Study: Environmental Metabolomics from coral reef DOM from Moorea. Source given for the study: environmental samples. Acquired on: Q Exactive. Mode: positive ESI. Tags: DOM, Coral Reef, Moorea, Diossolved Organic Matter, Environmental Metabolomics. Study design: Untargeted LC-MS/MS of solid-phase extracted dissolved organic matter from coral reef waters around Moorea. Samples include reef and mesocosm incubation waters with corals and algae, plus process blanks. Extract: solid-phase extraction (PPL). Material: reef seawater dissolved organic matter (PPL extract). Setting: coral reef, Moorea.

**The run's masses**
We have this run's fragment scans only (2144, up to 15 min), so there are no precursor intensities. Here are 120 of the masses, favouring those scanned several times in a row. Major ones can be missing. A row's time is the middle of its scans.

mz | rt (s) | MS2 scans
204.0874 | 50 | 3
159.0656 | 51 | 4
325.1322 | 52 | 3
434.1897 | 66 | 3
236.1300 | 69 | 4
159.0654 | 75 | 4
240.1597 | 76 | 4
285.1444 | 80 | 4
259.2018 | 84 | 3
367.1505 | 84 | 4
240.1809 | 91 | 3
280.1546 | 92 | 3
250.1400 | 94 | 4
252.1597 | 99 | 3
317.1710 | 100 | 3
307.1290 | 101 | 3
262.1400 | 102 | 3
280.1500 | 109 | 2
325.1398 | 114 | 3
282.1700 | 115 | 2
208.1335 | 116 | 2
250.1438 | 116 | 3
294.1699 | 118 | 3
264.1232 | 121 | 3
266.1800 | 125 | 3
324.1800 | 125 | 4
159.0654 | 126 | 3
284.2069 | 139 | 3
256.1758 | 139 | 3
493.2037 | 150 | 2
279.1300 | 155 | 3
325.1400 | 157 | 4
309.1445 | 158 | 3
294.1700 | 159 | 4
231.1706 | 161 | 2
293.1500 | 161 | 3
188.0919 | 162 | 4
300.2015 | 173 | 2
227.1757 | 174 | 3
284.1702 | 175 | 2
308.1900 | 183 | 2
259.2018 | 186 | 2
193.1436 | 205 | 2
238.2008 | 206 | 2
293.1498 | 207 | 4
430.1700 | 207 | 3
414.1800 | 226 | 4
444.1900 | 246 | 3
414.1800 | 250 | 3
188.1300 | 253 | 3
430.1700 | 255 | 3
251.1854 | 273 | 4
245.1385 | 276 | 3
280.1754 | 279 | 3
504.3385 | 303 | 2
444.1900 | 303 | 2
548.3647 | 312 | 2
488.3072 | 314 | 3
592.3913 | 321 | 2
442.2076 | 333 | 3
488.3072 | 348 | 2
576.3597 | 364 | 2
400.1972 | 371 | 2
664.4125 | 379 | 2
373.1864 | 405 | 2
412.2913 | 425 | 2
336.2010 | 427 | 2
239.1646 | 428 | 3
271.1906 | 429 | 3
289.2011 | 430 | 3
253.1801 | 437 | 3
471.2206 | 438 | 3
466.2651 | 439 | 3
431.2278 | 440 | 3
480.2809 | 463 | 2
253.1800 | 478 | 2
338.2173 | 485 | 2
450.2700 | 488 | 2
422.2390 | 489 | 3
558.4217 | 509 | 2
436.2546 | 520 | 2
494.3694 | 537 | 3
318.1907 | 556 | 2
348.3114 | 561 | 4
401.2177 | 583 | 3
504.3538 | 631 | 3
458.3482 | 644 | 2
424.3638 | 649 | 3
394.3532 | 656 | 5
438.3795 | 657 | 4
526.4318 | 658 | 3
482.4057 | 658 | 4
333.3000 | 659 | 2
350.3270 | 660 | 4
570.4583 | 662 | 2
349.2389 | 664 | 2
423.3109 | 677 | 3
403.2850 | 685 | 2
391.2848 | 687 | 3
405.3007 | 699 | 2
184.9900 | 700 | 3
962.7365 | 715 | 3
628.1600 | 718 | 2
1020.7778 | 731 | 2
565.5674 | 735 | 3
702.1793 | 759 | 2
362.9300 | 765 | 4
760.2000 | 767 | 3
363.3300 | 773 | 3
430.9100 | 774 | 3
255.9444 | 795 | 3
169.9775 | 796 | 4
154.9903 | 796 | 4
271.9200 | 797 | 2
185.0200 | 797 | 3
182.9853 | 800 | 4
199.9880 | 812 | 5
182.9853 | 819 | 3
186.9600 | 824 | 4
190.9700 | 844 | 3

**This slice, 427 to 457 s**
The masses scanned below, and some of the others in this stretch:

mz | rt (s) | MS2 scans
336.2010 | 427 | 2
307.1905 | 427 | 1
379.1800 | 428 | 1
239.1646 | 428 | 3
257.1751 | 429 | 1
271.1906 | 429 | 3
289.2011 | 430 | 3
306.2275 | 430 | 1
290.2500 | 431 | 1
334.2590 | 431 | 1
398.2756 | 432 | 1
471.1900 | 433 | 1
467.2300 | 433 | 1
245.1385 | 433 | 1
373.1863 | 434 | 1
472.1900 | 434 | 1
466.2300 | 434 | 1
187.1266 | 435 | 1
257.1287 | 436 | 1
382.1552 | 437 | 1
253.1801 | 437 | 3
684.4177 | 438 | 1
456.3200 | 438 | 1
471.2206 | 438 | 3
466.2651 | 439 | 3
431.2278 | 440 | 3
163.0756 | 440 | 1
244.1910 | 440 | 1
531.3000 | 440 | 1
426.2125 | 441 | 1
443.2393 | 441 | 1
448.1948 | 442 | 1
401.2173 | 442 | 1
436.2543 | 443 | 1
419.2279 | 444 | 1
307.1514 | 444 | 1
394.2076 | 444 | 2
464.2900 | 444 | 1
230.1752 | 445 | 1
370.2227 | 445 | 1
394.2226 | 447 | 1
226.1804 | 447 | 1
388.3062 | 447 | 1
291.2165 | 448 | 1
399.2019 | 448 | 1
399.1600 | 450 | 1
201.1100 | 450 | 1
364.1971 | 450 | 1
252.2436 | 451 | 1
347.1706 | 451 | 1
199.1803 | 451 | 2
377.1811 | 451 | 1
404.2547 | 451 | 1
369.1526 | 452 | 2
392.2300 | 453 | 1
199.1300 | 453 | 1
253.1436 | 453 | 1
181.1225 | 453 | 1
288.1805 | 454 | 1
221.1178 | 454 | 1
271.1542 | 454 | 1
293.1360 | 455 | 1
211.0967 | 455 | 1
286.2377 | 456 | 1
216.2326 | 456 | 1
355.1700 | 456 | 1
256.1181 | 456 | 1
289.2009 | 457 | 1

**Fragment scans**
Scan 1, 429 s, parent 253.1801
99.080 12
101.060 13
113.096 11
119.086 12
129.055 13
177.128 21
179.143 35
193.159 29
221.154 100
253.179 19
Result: Ion C15H25O3+, likely [M+H]+ of C15H24O3; structure open. Estimated probability 0.72. Likely class: Fatty Acyls.
Assigned peaks: 99.080 C6H11O+ loss of C9H14O2; 101.060 C5H9O2+ loss of C10H16O; 113.096 C7H13O+ loss of C8H12O2; 119.086 C9H11+ loss of C6H14O3; 129.055 C6H9O3+ loss of C9H16; 177.128 C12H17O+ loss of C3H8O2; 179.143 C12H19O+ loss of C3H6O2; 193.159 C13H21O+ loss of C2H4O2; 221.154 C14H21O2+ loss of CH4O; 253.179 C15H25O3+ precursor

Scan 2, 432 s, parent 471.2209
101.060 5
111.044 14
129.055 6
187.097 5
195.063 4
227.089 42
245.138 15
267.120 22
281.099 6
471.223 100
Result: Ion C21H36NaO10+, likely [M+Na]+ of C21H36O10; structure open. Estimated probability 0.97.
Assigned peaks: 101.060 C5H9O2+; 111.044 C6H7O2+; 129.055 C6H9O3+; 187.097 C9H15O4+; 195.063 C8H12NaO4+; 227.089 C9H16NaO5+; 245.138 C12H21O5+; 267.120 C12H20NaO5+; 281.099 C12H18NaO6+ loss of C9H18O4; 471.223 C21H36NaO10+ precursor

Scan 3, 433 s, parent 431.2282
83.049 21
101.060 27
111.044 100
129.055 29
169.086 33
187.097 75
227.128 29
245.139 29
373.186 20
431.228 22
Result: Ion formula C21H35O9+; adduct and structure open. Estimated probability 0.92.
Assigned peaks: 83.049 C5H7O+; 101.060 C5H9O2+; 111.044 C6H7O2+; 129.055 C6H9O3+; 169.086 C9H13O3+; 187.097 C9H15O4+; 227.128 C12H19O4+; 245.139 C12H21O5+ loss of C9H14O4; 373.186 C18H29O8+ loss of C3H6O; 431.228 C21H35O9+ precursor

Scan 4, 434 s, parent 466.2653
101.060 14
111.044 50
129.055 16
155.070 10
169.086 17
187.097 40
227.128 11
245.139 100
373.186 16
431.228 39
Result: Elutes with scan 2, and together they fit one molecule, C21H36O10, as [M+Na]+ there and [M+NH4]+ here. That would make the ion C21H40NO10+.
Assigned peaks: 101.060 C5H9O2+; 111.044 C6H7O2+; 129.055 C6H9O3+; 155.070 C8H11O3+; 169.086 C9H13O3+; 187.097 C9H15O4+; 227.128 C12H19O4+; 245.139 C12H21O5+; 373.186 C18H29O8+; 431.228 C21H35O9+ loss of H2O + NH3

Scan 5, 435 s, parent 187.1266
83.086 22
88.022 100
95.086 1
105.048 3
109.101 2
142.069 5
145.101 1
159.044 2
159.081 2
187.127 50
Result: [M+H]+ of C9H18N2S, probably 3-cyclohexyl-1,1-dimethylthiourea, CN(C)C(=S)NC1CCCCC1. Estimated probability 0.75.
Assigned peaks: 83.086 C6H11+ loss of C3H8N2S; 88.022 C3H6NS+ loss of C6H13N; 142.069 C7H12NS+ loss of C2H7N; 187.127 C9H19N2S+ precursor
Chance of each structure for C9H18N2S [M+H]+: 3-cyclohexyl-1,1-dimethylthiourea, CN(C)C(=S)NC1CCCCC1, p=0.75; not listed, p=0.25

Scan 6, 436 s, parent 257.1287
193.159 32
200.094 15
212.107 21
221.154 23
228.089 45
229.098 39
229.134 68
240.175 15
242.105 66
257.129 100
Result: Ion formula C15H17N2O2+; adduct and structure open. Estimated probability 1.00.
Assigned peaks: 200.094 C12H12N2O+•; 212.107 C14H14NO+ loss of CH3NO; 228.089 C13H12N2O2+•; 229.098 C13H13N2O2+ loss of C2H4; 229.134 C14H17N2O+ loss of CO; 242.105 C14H14N2O2+•; 257.129 C15H17N2O2+ precursor

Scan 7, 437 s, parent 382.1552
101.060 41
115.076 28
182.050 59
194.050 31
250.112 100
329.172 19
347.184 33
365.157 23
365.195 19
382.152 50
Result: [M+H]+ of C16H23N5O4S; best candidate, uncertain: CSc1nc(NCC=C(C)C)c2ncn(C3OC(CO)C(O)C3O)c2n1. Estimated probability 0.66.
Assigned peaks: 101.060 C5H9O2+; 115.076 C6H11O2+; 182.050 C6H8N5S+; 194.050 C7H8N5S+ loss of C9H16O4; 250.112 C11H16N5S+ loss of C5H8O4; 382.152 C16H24N5O4S+ precursor
Chance of each structure for C16H23N5O4S [M+H]+: CSc1nc(NCC=C(C)C)c2ncn(C3OC(CO)C(O)C3O)c2n1, p=0.66; not listed, p=0.34

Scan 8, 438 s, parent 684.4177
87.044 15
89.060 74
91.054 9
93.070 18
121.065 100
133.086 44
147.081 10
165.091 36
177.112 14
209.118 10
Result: [M+NH4]+ of C32H58O14; best candidate, uncertain: OCCOCCOCCOCCOCCOCCOCCOCCOCCOCCOCCOCCOCCOc1ccccc1. Estimated probability 0.60.
Assigned peaks: 87.044 C4H7O2+; 89.060 C4H9O2+; 91.054 C7H7+; 93.070 C7H9+; 121.065 C8H9O+; 133.086 C6H13O3+; 147.081 C10H11O+; 165.091 C10H13O2+; 177.112 C8H17O4+; 209.118 C12H17O3+
Chance of each structure for C32H58O14 [M+NH4]+: OCCOCCOCCOCCOCCOCCOCCOCCOCCOCCOCCOCCOCCOc1ccccc1, p=0.60; not listed, p=0.40

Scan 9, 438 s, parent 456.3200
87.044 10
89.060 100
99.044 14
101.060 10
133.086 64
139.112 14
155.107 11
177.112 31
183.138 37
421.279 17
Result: Fragments with one fitting formula: 155.107 C9H15O2+, 139.112 C9H15O+, 133.086 C6H13O3+, 101.060 C5H9O2+, 99.044 C5H7O2+, 89.060 C4H9O2+, 87.044 C4H7O2+. No formula scored well. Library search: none.

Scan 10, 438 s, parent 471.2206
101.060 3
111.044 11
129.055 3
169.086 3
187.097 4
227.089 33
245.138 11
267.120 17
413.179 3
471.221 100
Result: Ion C21H36NaO10+, likely [M+Na]+ of C21H36O10; structure open. Estimated probability 0.99.
Assigned peaks: 101.060 C5H9O2+; 111.044 C6H7O2+; 129.055 C6H9O3+; 169.086 C9H13O3+; 187.097 C9H15O4+; 227.089 C9H16NaO5+; 245.138 C12H21O5+; 267.120 C12H20NaO5+; 413.179 C18H30NaO9+ loss of C3H6O; 471.221 C21H36NaO10+ precursor

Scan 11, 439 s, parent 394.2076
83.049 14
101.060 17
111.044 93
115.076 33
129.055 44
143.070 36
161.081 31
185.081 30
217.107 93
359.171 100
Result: Ion C17H32NO9+, likely [M+NH4]+ of C17H28O9; structure open. Estimated probability 1.00.
Assigned peaks: 83.049 C5H7O+; 101.060 C5H9O2+; 111.044 C6H7O2+; 115.076 C6H11O2+; 129.055 C6H9O3+; 143.070 C7H11O3+; 161.081 C7H13O4+; 185.081 C9H13O4+; 217.107 C10H17O5+ loss of C7H15NO4; 359.171 C17H27O8+ loss of H2O + NH3

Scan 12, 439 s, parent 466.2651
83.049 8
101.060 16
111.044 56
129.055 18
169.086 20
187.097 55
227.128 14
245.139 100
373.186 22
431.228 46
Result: Elutes with scan 2, and the two masses fit one molecule, C21H36O10, as [M+Na]+ there and [M+NH4]+ here. That would make the ion C21H40NO10+.
Assigned peaks: 83.049 C5H7O+; 101.060 C5H9O2+; 111.044 C6H7O2+; 129.055 C6H9O3+; 169.086 C9H13O3+; 187.097 C9H15O4+; 227.128 C12H19O4+; 245.139 C12H21O5+; 373.186 C18H29O8+; 431.228 C21H35O9+ loss of H2O + NH3

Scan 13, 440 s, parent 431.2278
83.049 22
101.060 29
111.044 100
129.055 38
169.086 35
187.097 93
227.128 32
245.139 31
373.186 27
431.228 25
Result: Ion C21H35O9+, likely [M+H]+ of C21H34O9; structure open. Estimated probability 0.84.
Assigned peaks: 83.049 C5H7O+; 101.060 C5H9O2+; 111.044 C6H7O2+; 129.055 C6H9O3+; 169.086 C9H13O3+; 187.097 C9H15O4+; 227.128 C12H19O4+; 245.139 C12H21O5+ loss of C9H14O4; 373.186 C18H29O8+ loss of C3H6O; 431.228 C21H35O9+ precursor

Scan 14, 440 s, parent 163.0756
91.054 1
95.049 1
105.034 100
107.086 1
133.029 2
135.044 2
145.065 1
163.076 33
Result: Ion formula C10H11O2+; adduct and structure open. Estimated probability 1.00.
Assigned peaks: 105.034 C7H5O+ loss of C3H6O; 163.076 C10H11O2+ precursor

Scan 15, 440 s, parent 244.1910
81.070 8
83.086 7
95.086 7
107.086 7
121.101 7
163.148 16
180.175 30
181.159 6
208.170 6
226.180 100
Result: Ion C13H26NO3+, likely [M+H]+ of C13H25NO3; structure open. Estimated probability 0.98. Likely class: Fatty Acyls.
Assigned peaks: 81.070 C6H9+ loss of C7H17NO3; 83.086 C6H11+ loss of C7H15NO3; 95.086 C7H11+ loss of C6H15NO3; 107.086 C8H11+; 121.101 C9H13+; 163.148 C12H19+; 180.175 C12H22N+ loss of CH2O2 + H2O; 181.159 C12H21O+ loss of CH5NO2; 208.170 C13H22NO+ loss of 2 H2O; 226.180 C13H24NO2+ loss of H2O
Chance of each structure for C13H25NO3 [M+H]+: 13-amino-13-oxotridecanoic acid, NC(=O)CCCCCCCCCCCC(=O)O (in silico), p=0.21; not listed, p=0.79

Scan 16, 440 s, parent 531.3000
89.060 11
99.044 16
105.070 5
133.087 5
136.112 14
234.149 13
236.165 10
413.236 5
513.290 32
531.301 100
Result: Losses from the precursor: H2O to 513.290. Fragments with one fitting formula: 136.112 C9H14N+, 133.087 C6H13O3+, 105.070 C8H9+, 99.044 C5H7O2+, 89.060 C4H9O2+. No formula scored well. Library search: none.

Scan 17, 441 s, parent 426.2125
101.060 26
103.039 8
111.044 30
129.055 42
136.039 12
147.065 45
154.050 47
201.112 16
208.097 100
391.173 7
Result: Ion formula probably C21H32NO8+. Estimated probability 0.84.
Assigned peaks: 101.060 C5H9O2+; 103.039 C4H7O3+; 111.044 C6H7O2+; 129.055 C6H9O3+; 147.065 C6H11O4+; 154.050 C7H8NO3+; 201.112 C10H17O4+; 208.097 C11H14NO3+

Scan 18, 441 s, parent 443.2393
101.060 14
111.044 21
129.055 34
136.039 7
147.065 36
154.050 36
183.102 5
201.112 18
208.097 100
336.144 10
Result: Candidate ion formulas, none certain: C21H35N2O8+, score 0.63. Assuming C21H35N2O8+: fragments: 208.097 C11H14NO3+, 201.112 C10H17O4+, 183.102 C10H15O3+, 154.050 C7H8NO3+, 147.065 C6H11O4+, 136.039 C7H6NO2+, 129.055 C6H9O3+, 111.044 C6H7O2+, 101.060 C5H9O2+. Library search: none.

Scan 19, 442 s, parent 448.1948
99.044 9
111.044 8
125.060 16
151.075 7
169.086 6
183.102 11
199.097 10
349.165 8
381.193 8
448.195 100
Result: Ion formula probably C21H31NNaO8+. Another ion of the same compound would help confirm this. Estimated probability 0.82.
Assigned peaks: 99.044 C5H7O2+; 111.044 C6H7O2+; 125.060 C7H9O2+; 151.075 C9H11O2+; 169.086 C9H13O3+; 183.102 C10H15O3+; 199.097 C10H15O4+; 349.165 C19H25O6+ loss of C2H6NNaO2; 381.193 C20H29O7+ loss of CH2NNaO; 448.195 C21H31NNaO8+ precursor

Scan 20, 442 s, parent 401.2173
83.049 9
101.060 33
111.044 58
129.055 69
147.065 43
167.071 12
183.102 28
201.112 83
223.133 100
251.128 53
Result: Ion formula C20H33O8+; adduct and structure open. Estimated probability 0.97.
Assigned peaks: 83.049 C5H7O+; 101.060 C5H9O2+; 111.044 C6H7O2+; 129.055 C6H9O3+; 147.065 C6H11O4+; 167.071 C9H11O3+; 183.102 C10H15O3+; 201.112 C10H17O4+; 223.133 C13H19O3+ loss of C7H14O5; 251.128 C14H19O4+ loss of C6H14O4

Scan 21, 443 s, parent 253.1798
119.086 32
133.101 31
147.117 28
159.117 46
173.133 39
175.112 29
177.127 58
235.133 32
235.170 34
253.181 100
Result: Ion C15H25O3+, likely [M+H]+ of C15H24O3; structure open. Estimated probability 0.82.
Assigned peaks: 119.086 C9H11+ loss of C6H14O3; 133.101 C10H13+ loss of C5H12O3; 147.117 C11H15+ loss of C4H10O3; 159.117 C12H15+; 173.133 C13H17+; 175.112 C12H15O+; 177.127 C12H17O+ loss of C3H8O2; 235.170 C15H23O2+ loss of H2O; 253.181 C15H25O3+ precursor

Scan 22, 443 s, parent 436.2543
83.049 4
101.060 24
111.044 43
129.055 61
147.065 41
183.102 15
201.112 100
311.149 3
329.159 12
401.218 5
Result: [M+NH4]+ of C20H34O9, probably (AA-BD)2 linear, O=C(O)CCCCC(=O)OCCCCOC(=O)CCCCC(=O)OCCCCO. Estimated probability 0.82.
Assigned peaks: 101.060 C5H9O2+; 111.044 C6H7O2+; 129.055 C6H9O3+; 147.065 C6H11O4+; 183.102 C10H15O3+; 201.112 C10H17O4+; 401.218 C20H33O8+ loss of H2O + NH3
Chance of each structure for C20H34O9 [M+NH4]+: (AA-BD)2 linear, O=C(O)CCCCC(=O)OCCCCOC(=O)CCCCC(=O)OCCCCO, p=0.82; not listed, p=0.18

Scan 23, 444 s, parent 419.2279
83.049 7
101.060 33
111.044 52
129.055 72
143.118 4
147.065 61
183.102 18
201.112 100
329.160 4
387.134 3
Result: Comes out with scan 22, and together they fit one molecule, C20H34O9, as [M+NH4]+ there and [M+H]+ here. Formula C20H34O9, ion [M+H]+. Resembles (AA-BD)2 linear (O=C(O)CCCCC(=O)OCCCCOC(=O)CCCCC(=O)OCCCCO) but not peak for peak; possibly an isomer.
Assigned peaks: 83.049 C5H7O+; 101.060 C5H9O2+; 111.044 C6H7O2+; 129.055 C6H9O3+; 147.065 C6H11O4+; 183.102 C10H15O3+; 201.112 C10H17O4+; 329.160 C16H25O7+ loss of C4H10O2

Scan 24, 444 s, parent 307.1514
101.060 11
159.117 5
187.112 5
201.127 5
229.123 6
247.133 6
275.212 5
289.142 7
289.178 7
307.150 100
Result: Ion C15H24NaO5+, likely [M+Na]+ of C15H24O5; structure open. A better scan would help confirm this. Estimated probability 0.87.
Assigned peaks: 101.060 C5H9O2+; 159.117 C12H15+; 187.112 C13H15O+; 201.127 C14H17O+; 229.123 C15H17O2+; 247.133 C15H19O3+; 289.142 C15H22NaO4+ loss of H2O; 307.150 C15H24NaO5+ precursor

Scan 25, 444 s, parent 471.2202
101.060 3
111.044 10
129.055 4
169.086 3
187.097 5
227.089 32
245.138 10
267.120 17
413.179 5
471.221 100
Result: Ion C21H36NaO10+, likely [M+Na]+ of C21H36O10; structure open. Estimated probability 0.99.
Assigned peaks: 101.060 C5H9O2+; 111.044 C6H7O2+; 129.055 C6H9O3+; 169.086 C9H13O3+; 187.097 C9H15O4+; 227.089 C9H16NaO5+; 245.138 C12H21O5+; 267.120 C12H20NaO5+; 413.179 C18H30NaO9+ loss of C3H6O; 471.221 C21H36NaO10+ precursor

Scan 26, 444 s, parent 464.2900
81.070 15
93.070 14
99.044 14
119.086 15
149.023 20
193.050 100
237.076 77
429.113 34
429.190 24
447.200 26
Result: Fragments with one fitting formula: 119.086 C9H11+, 99.044 C5H7O2+, 93.070 C7H9+, 81.070 C6H9+. No formula scored well. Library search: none.

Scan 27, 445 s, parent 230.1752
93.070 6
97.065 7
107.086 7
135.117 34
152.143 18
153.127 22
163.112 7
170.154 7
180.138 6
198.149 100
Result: Ion C12H24NO3+, likely [M+H]+ of C12H23NO3; structure open. Estimated probability 1.00.
Assigned peaks: 93.070 C7H9+; 97.065 C6H9O+ loss of C6H15NO2; 107.086 C8H11+; 135.117 C10H15+; 152.143 C10H18N+ loss of C2H6O3; 153.127 C10H17O+ loss of C2H7NO2; 163.112 C11H15O+; 170.154 C10H20NO+ loss of C2H4O2; 180.138 C11H18NO+; 198.149 C11H20NO2+ loss of CH4O

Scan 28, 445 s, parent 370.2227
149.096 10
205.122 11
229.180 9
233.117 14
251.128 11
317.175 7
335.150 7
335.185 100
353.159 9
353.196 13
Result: Ion C19H32NO6+, likely [M+NH4]+ of C19H28O6; structure open. Estimated probability 0.97.
Assigned peaks: 149.096 C10H13O+; 205.122 C13H17O2+ loss of C6H15NO4; 229.180 C13H25O3+ loss of C6H7NO3; 251.128 C14H19O4+ loss of C5H13NO2; 317.175 C19H25O4+ loss of 2 H2O + NH3; 335.185 C19H27O5+ loss of H2O + NH3; 353.196 C19H29O6+ loss of NH3

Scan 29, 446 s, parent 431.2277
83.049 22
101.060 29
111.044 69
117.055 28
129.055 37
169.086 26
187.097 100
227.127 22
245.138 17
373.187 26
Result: Ion C21H35O9+, likely [M+H]+ of C21H34O9; structure open. Estimated probability 0.83.
Assigned peaks: 83.049 C5H7O+; 101.060 C5H9O2+; 111.044 C6H7O2+; 117.055 C5H9O3+; 129.055 C6H9O3+; 169.086 C9H13O3+; 187.097 C9H15O4+; 227.127 C12H19O4+; 373.187 C18H29O8+ loss of C3H6O

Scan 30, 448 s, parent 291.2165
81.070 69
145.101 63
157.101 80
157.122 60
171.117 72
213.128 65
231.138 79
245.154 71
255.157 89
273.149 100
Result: Ion formula probably C15H31O5+. A better scan would help confirm this. Estimated probability 0.82.
Assigned peaks: 81.070 C6H9+; 145.101 C11H13+; 157.101 C12H13+; 157.122 C9H17O2+ loss of C6H14O3

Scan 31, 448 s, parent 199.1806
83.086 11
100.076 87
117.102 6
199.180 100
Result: Ion C11H23N2O+, likely [M+H]+ of C11H22N2O; structure open. Estimated probability 0.94.
Assigned peaks: 83.086 C6H11+ loss of C5H12N2O; 100.076 C5H10NO+ loss of C6H13N; 117.102 C5H13N2O+ loss of C6H10; 199.180 C11H23N2O+ precursor
Chance of each structure for C11H22N2O [M+H]+: O=CNCCCCNC1CCCCC1 (in silico), p=0.07; 5-(cyclohexylamino)pentanamide, NC(=O)CCCCNC1CCCCC1, p=0.04; N-[3-(cyclohexylamino)propyl]acetamide, CC(=O)NCCCNC1CCCCC1 (in silico), p=0.04; not listed, p=0.85

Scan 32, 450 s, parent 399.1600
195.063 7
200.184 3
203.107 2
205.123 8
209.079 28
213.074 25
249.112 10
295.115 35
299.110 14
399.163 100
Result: Ion formula probably C17H28NaO9+. Estimated probability 0.79.
Assigned peaks: 195.063 C8H12NaO4+; 203.107 C13H15O2+; 205.123 C13H17O2+; 209.079 C9H14NaO4+ loss of C8H14O5; 213.074 C8H14NaO5+ loss of C9H14O4; 249.112 C14H17O4+; 295.115 C13H20NaO6+ loss of C4H8O3; 299.110 C12H20NaO7+ loss of C5H8O2; 399.163 C17H28NaO9+ precursor

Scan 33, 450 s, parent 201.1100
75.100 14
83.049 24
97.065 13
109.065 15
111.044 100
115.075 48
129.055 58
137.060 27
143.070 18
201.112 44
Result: Ion C10H17O4+, likely [M+H]+ of C10H16O4; structure open. Estimated probability 0.80.
Assigned peaks: 83.049 C5H7O+ loss of C5H10O3; 97.065 C6H9O+ loss of C4H8O3; 109.065 C7H9O+ loss of C3H8O3; 111.044 C6H7O2+ loss of C4H10O2; 115.075 C6H11O2+ loss of C4H6O2; 129.055 C6H9O3+ loss of C4H8O; 137.060 C8H9O2+; 143.070 C7H11O3+ loss of C3H6O; 201.112 C10H17O4+ precursor

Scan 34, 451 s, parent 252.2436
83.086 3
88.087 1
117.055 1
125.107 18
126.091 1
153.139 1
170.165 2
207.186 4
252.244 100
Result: [M+H]+ of C15H29N3; best candidate, uncertain: 2,3-dicyclohexyl-1,1-dimethylguanidine, CN(C)C(=NC1CCCCC1)NC1CCCCC1. Estimated probability 0.51.
Assigned peaks: 83.086 C6H11+ loss of C9H19N3; 125.107 C7H13N2+ loss of C8H17N; 153.139 C9H17N2+ loss of C6H13N; 170.165 C9H20N3+ loss of C6H10; 207.186 C13H23N2+ loss of C2H7N; 252.244 C15H30N3+ precursor
Chance of each structure for C15H29N3 [M+H]+: 2,3-dicyclohexyl-1,1-dimethylguanidine, CN(C)C(=NC1CCCCC1)NC1CCCCC1, p=0.51; not listed, p=0.49

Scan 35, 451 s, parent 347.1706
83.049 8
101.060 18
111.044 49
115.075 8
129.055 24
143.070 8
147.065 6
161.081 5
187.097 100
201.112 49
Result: Ion C16H27O8+, likely [M+H]+ of C16H26O8; structure open. Estimated probability 0.96.
Assigned peaks: 83.049 C5H7O+; 101.060 C5H9O2+; 111.044 C6H7O2+; 115.075 C6H11O2+; 129.055 C6H9O3+; 143.070 C7H11O3+; 147.065 C6H11O4+; 161.081 C7H13O4+ loss of C9H14O4; 187.097 C9H15O4+ loss of C7H12O4; 201.112 C10H17O4+ loss of C6H10O4

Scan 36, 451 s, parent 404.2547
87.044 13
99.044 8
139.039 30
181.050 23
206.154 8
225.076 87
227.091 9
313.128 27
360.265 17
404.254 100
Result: Ion formula probably C22H34N3O4+. A better scan would help confirm this.

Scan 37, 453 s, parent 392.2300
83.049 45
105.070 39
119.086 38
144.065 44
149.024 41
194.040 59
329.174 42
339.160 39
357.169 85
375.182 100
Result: Fragments with one fitting formula: 144.065 C6H10NO3+, 119.086 C9H11+, 105.070 C8H9+, 83.049 C5H7O+. No formula scored well. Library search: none.

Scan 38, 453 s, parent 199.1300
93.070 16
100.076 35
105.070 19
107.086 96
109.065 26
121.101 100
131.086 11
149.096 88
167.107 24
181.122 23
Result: No formula scored well. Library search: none.

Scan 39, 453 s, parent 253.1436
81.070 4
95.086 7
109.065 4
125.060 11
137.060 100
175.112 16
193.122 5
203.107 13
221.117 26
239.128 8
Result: Ion C14H21O4+, likely [M+H]+ of C14H20O4; structure open. Estimated probability 0.72.
Assigned peaks: 81.070 C6H9+ loss of C8H12O4; 95.086 C7H11+ loss of C7H10O4; 125.060 C7H9O2+ loss of C7H12O2; 137.060 C8H9O2+ loss of C6H12O2; 175.112 C12H15O+ loss of C2H6O3; 193.122 C12H17O2+ loss of C2H4O2; 203.107 C13H15O2+; 221.117 C13H17O3+ loss of CH4O; 239.128 C13H19O4+ loss of CH2

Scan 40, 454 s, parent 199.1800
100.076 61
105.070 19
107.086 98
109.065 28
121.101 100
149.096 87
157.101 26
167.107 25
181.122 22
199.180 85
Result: Ion C11H23N2O+, likely [M+H]+ of C11H22N2O; structure open. Estimated probability 0.87.
Assigned peaks: 100.076 C5H10NO+ loss of C6H13N; 105.070 C8H9+; 107.086 C8H11+; 109.065 C7H9O+; 121.101 C9H13+; 199.180 C11H23N2O+ precursor

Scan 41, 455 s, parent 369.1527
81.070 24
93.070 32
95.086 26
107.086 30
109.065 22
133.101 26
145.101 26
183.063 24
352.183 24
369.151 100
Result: Elutes with scan 35, and together they fit one molecule, C16H26O8, as [M+H]+ there and [M+Na]+ here. So this ion is probably C16H26NaO8+.
Assigned peaks: 81.070 C6H9+; 93.070 C7H9+; 95.086 C7H11+; 107.086 C8H11+; 109.065 C7H9O+; 133.101 C10H13+; 145.101 C11H13+; 183.063 C7H12NaO4+ loss of C9H14O4; 369.151 C16H26NaO8+ precursor

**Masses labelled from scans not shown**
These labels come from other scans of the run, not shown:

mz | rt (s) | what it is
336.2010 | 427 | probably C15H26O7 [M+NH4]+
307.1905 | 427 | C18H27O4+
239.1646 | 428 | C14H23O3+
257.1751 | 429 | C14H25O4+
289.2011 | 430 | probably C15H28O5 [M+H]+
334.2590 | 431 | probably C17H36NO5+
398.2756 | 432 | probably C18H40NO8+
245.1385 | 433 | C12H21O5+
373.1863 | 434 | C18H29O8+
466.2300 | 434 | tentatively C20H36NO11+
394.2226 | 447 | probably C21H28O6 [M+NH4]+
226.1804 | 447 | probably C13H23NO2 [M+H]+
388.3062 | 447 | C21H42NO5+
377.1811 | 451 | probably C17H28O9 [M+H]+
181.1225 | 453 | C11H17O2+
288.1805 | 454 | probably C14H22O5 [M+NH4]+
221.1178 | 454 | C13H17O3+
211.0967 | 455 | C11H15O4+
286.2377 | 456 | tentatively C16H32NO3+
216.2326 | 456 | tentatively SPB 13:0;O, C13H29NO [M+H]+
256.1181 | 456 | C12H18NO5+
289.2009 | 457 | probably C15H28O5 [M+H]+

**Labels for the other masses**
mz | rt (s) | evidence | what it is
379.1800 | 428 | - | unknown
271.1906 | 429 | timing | probably [M+H-H2O]+ of the molecule that gives 289.2011 (C15H28O5)
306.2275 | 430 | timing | probably [M+NH4]+ of the molecule that gives 289.2011 (C15H28O5)
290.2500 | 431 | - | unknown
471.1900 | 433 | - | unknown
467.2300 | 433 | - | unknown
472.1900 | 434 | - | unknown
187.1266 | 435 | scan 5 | likely 3-cyclohexyl-1,1-dimethylthiourea, C9H18N2S [M+H]+
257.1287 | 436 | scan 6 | C15H17N2O2+
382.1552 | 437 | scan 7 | tentatively CSc1nc(NCC=C(C)C)c2ncn(C3OC(CO)C(O)C3O)c2n1, C16H23N5O4S [M+H]+
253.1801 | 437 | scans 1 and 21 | probably C15H24O3 [M+H]+
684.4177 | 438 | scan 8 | tentatively OCCOCCOCCOCCOCCOCCOCCOCCOCCOCCOCCOCCOCCOc1ccccc1, C32H58O14 [M+NH4]+, usually a lab contaminant
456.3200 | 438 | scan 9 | unknown
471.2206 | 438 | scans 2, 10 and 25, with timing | probably [M+Na]+ of the molecule that gives 466.2651 (C21H36O10)
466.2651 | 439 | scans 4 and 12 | probably C21H36O10 [M+NH4]+
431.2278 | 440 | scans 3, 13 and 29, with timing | probably [M+H-H2O]+ of the molecule that gives 466.2651 (C21H36O10)
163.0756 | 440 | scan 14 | C10H11O2+
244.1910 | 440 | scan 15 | probably C13H25NO3 [M+H]+
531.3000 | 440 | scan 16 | unknown
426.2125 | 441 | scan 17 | tentatively C21H32NO8+
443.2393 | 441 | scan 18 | unknown
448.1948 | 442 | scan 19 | tentatively C21H31NNaO8+
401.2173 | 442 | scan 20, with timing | probably [M+H-H2O]+ of the molecule that gives 436.2543 (likely (AA-BD)2 linear), usually a lab contaminant
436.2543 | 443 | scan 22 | likely (AA-BD)2 linear, C20H34O9 [M+NH4]+, usually a lab contaminant
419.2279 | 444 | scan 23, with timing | probably [M+H]+ of the molecule that gives 436.2543 (likely (AA-BD)2 linear), usually a lab contaminant
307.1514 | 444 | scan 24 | probably C15H24O5 [M+Na]+
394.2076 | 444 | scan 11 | probably C17H28O9 [M+NH4]+
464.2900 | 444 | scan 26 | unknown
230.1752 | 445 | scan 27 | probably C12H23NO3 [M+H]+
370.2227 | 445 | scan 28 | probably C19H28O6 [M+NH4]+
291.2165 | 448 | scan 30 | tentatively C15H31O5+
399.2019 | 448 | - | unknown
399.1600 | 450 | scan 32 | tentatively C17H28NaO9+
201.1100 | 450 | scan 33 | probably C10H16O4 [M+H]+
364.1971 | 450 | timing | probably [M+NH4]+ of the molecule that gives 347.1706 (C16H26O8)
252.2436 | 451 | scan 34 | tentatively 2,3-dicyclohexyl-1,1-dimethylguanidine, C15H29N3 [M+H]+, usually a lab contaminant
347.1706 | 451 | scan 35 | probably C16H26O8 [M+H]+
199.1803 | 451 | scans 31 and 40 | probably C11H22N2O [M+H]+
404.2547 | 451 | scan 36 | tentatively C22H34N3O4+
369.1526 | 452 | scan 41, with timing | probably [M+Na]+ of the molecule that gives 347.1706 (C16H26O8)
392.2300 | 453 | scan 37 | unknown
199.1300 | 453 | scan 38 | unknown
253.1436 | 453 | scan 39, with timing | probably [M+H-H2O]+ of the molecule that gives 288.1805 (C14H22O5)
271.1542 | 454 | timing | probably [M+H]+ of the molecule that gives 288.1805 (C14H22O5)
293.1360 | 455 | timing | probably [M+Na]+ of the molecule that gives 288.1805 (C14H22O5)
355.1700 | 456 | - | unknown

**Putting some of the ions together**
- At 430 s, 3 masses probably come from one molecule, C15H28O5: 289.2011 [M+H]+, 306.2275 [M+NH4]+ and 271.1906 [M+H-H2O]+.
- At 439 s, 3 masses probably come from one molecule, C21H36O10: 466.2651 [M+NH4]+, 471.2206 [M+Na]+ and 431.2278 [M+H-H2O]+.
- At 443 s, 3 masses probably come from one molecule, likely (AA-BD)2 linear (C20H34O9), usually a lab contaminant: 436.2543 [M+NH4]+, 419.2279 [M+H]+ and 401.2173 [M+H-H2O]+.
- At 451 s, 3 masses probably come from one molecule, C16H26O8: 347.1706 [M+H]+, 369.1526 [M+Na]+ and 364.1971 [M+NH4]+.
- At 454 s, 4 masses probably come from one molecule, C14H22O5: 288.1805 [M+NH4]+, 271.1542 [M+H]+, 293.1360 [M+Na]+ and 253.1436 [M+H-H2O]+.